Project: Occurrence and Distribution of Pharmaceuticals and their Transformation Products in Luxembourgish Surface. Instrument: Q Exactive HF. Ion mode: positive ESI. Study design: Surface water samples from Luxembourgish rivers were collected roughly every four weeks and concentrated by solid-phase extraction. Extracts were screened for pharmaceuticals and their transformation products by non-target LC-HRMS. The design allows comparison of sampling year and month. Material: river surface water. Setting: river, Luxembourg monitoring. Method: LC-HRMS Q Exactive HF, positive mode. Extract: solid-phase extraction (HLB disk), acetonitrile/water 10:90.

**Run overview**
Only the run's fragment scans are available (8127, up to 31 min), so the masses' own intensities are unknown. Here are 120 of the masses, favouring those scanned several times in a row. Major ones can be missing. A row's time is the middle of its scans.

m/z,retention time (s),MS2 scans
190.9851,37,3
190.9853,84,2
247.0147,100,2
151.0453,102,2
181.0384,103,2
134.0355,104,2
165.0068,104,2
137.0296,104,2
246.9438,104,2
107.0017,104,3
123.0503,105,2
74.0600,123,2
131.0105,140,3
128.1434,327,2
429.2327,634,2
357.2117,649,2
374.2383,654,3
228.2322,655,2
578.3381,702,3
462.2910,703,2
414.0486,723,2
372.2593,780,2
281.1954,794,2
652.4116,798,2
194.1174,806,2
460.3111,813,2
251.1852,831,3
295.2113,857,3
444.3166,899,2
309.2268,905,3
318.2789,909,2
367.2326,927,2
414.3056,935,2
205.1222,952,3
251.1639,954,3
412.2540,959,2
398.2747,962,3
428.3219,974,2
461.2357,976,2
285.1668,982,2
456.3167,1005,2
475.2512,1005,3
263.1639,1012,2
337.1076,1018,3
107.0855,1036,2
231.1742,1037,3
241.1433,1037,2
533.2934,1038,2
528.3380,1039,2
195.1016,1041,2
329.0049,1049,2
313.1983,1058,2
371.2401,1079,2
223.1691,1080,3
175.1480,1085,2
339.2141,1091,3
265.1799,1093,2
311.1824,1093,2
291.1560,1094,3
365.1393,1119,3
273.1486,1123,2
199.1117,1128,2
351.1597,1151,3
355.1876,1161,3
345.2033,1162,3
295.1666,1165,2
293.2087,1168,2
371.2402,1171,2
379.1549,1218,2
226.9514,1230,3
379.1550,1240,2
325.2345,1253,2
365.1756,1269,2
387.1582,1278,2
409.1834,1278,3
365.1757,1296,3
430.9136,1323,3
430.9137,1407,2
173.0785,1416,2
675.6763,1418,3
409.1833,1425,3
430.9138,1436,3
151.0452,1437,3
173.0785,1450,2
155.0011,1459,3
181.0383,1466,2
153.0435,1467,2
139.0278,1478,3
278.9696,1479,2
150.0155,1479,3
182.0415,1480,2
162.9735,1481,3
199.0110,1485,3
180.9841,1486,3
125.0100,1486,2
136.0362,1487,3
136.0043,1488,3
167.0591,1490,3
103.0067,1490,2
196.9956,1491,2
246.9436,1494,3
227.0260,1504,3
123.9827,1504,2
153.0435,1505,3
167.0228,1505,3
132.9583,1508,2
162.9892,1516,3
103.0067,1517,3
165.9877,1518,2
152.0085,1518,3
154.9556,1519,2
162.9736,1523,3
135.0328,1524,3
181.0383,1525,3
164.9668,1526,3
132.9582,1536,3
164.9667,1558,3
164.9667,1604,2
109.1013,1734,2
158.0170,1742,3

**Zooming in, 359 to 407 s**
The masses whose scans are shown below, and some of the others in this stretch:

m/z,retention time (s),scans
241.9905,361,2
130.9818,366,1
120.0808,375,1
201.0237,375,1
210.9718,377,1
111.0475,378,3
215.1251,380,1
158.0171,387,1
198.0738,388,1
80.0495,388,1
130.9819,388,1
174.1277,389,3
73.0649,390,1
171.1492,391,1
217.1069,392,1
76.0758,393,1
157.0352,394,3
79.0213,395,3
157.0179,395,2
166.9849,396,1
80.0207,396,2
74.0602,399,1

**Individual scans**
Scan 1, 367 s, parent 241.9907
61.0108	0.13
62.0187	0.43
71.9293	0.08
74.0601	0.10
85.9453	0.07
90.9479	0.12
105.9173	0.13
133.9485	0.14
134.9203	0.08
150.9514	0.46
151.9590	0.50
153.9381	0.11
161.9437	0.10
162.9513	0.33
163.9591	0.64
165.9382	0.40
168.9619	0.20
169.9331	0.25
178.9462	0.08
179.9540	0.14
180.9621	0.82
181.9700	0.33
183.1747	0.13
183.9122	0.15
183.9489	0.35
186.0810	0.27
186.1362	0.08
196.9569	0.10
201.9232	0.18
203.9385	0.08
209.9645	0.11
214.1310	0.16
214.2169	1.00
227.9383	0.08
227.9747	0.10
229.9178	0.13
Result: Likely inorganic or metal-containing ion.

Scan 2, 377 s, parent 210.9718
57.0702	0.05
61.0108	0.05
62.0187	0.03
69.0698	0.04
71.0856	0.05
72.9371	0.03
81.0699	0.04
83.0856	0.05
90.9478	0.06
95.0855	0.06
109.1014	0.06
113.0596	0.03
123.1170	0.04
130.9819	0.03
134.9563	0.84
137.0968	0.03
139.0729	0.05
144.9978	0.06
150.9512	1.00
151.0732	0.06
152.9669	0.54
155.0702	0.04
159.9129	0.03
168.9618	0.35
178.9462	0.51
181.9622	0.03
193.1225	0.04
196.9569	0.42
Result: Likely inorganic or metal-containing ion.

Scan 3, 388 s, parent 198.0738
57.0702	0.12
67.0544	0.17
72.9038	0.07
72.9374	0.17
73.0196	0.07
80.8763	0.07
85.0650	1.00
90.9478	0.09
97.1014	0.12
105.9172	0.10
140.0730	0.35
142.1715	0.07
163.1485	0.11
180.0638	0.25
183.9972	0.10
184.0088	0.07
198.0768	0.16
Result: Ion formula probably C7H13NNaO4+.
Peak assignments: m/z 57.0702 C4H9+; m/z 67.0544 C5H7+; m/z 85.0650 C5H9O+; m/z 180.0638 C7H11NNaO3+ (H2O lost)

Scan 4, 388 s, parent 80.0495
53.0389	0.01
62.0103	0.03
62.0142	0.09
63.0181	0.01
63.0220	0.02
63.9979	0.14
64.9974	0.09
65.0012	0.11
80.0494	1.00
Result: Ion formula probably C5H6N+.

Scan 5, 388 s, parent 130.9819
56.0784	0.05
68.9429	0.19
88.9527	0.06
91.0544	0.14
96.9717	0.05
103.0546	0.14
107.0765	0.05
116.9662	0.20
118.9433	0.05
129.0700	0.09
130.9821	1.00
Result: Formula: undetermined. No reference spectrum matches.

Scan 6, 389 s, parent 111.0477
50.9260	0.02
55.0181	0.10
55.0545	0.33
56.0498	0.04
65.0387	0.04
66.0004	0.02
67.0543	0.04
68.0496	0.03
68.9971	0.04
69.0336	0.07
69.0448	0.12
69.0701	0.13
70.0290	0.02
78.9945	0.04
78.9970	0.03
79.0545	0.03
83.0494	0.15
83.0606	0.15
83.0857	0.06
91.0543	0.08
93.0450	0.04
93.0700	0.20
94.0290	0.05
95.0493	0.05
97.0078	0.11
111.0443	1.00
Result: Formula: undetermined. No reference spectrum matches.

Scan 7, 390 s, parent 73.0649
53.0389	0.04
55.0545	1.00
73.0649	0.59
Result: C4H9O+; most likely C4H8O as [M+H]+. No structure assigned. Likely class: Organooxygen compounds.
Peak assignments: m/z 55.0545 C4H7+ (H2O lost); m/z 73.0649 C4H9O+ precursor
Structure candidates for C4H8O [M+H]+, most likely first: 47% Butanone, CCC(C)=O; 11% 2-methylpropanal, CC(C)C=O; 42% none of these

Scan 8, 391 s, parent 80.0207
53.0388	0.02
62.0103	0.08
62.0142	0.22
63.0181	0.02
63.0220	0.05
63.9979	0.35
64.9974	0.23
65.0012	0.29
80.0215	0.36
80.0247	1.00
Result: Losses from the precursor: H2O to 62.0103. Formula: undetermined. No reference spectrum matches.

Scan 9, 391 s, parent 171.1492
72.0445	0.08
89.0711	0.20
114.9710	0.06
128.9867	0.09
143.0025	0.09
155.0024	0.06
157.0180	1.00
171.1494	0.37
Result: Ion formula probably C9H19N2O+. Some main peaks are unassigned, so the spectrum may be mixed.

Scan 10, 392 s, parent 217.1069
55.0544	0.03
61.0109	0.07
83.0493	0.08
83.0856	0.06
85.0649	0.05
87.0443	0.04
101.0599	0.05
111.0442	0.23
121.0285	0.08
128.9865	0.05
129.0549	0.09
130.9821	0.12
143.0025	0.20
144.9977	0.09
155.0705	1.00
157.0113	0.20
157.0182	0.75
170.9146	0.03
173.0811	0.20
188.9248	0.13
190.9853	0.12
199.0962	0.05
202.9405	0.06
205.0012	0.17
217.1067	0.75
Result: The ion is C10H17O5+. A better scan would help confirm this.

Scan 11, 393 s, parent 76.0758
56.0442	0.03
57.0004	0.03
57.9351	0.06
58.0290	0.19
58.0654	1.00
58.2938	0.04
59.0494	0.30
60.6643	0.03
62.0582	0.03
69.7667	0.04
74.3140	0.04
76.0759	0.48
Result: C3H10NO+; most likely C3H9NO as [M+H]+. No structure assigned. Likely class: Organonitrogen compounds.
Peak assignments: m/z 58.0654 C3H8N+ (H2O lost); m/z 59.0494 C3H7O+ (NH3 lost); m/z 76.0759 C3H10NO+ precursor
Structure candidates for C3H9NO [M+H]+, most likely first: 34% Alaninol, CC(N)CO; 6% 3-Amino-1-propanol, NCCCO; 4% 1-Amino-2-propanol, CC(O)CN; 56% none of these

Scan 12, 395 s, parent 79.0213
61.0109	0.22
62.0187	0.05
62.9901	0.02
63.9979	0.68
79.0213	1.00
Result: Dimethyl sulfoxide, C[S+](C)[O-]; C2H6OS, [M+H]+. No standard was run.
Peak assignments: m/z 61.0109 C2H5S+ (H2O lost); m/z 79.0213 C2H7OS+ precursor
Structure candidates for C2H6OS [M+H]+, most likely first: 90% Dimethyl sulfoxide, C[S+](C)[O-]; 10% none of these

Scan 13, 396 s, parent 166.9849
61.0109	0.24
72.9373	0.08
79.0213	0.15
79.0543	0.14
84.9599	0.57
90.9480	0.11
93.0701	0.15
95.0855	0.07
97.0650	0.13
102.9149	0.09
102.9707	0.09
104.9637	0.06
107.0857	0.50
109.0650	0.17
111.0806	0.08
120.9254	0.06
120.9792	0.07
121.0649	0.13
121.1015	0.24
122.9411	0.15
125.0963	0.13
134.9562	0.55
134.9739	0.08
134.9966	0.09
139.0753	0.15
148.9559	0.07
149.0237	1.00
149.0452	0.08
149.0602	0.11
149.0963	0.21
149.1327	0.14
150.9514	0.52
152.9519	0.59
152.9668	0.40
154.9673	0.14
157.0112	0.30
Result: Formula: undetermined. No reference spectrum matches.

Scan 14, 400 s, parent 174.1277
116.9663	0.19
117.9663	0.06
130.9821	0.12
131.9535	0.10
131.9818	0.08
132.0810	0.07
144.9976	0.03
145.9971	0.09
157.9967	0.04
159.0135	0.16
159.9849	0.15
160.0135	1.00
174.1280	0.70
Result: Ion formula probably C12H16N+. This ion alone may not settle the call. Some main peaks are unassigned, so the spectrum may be mixed.

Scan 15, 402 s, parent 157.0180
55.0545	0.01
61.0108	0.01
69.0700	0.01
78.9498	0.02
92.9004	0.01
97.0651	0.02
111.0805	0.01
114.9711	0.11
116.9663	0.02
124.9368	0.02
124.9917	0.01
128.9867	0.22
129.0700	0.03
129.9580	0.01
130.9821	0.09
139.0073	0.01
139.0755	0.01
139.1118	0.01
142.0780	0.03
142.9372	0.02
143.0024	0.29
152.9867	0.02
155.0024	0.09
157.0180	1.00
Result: Losses from the precursor: C2H4 to 128.9867, C3H6 to 114.9711. Formula: undetermined. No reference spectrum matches.

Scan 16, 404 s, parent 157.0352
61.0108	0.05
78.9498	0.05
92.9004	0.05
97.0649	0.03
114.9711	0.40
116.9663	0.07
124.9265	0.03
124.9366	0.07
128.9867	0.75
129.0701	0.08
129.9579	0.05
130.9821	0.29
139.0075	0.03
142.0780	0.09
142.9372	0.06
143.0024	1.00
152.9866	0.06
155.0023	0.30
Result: Ion formula probably C4H13O2S2+. This ion alone may not settle the call.

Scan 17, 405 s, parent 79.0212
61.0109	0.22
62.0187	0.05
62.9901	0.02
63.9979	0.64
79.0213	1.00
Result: Dimethyl sulfoxide, C[S+](C)[O-]; C2H6OS, [M+H]+. No standard was run.
Peak assignments: m/z 61.0109 C2H5S+ (H2O lost); m/z 79.0213 C2H7OS+ precursor
Structure candidates for C2H6OS [M+H]+, most likely first: 90% Dimethyl sulfoxide, C[S+](C)[O-]; 10% none of these

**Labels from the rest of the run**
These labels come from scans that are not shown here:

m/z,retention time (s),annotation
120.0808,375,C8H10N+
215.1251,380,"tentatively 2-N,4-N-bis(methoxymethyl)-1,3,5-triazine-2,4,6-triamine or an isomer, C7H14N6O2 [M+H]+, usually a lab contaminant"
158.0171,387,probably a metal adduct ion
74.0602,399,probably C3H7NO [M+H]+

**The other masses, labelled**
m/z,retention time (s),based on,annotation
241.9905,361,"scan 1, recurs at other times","probably an inorganic or metal-containing ion (perhaps background, or a peak's tail)"
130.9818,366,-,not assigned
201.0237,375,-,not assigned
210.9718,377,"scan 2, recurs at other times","probably an inorganic or metal-containing ion (perhaps background, or a peak's tail)"
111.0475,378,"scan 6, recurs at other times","not assigned (perhaps background, or a peak's tail)"
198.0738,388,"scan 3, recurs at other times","tentatively C7H13NNaO4+ (perhaps background, or a peak's tail)"
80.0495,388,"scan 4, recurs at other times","tentatively C5H6N+ (perhaps background, or a peak's tail)"
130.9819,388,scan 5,not assigned
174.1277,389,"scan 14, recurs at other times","tentatively C12H16N+ (the spectrum may be mixed) (perhaps background, or a peak's tail)"
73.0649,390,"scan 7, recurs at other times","probably C4H8O [M+H]+ (perhaps background, or a peak's tail)"
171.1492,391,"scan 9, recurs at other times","tentatively C9H19N2O+ (the spectrum may be mixed) (perhaps background, or a peak's tail)"
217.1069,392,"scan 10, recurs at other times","probably C10H17O5+ (perhaps background, or a peak's tail)"
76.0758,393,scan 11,probably C3H9NO [M+H]+
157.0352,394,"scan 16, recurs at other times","tentatively C4H13O2S2+ (perhaps background, or a peak's tail)"
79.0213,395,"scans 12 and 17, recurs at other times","Dimethyl sulfoxide, C2H6OS [M+H]+, usually a lab contaminant (perhaps background, or a peak's tail)"
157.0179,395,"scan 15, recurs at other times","not assigned (perhaps background, or a peak's tail)"
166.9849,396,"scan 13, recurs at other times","not assigned (perhaps background, or a peak's tail)"
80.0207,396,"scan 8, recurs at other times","not assigned (perhaps background, or a peak's tail)"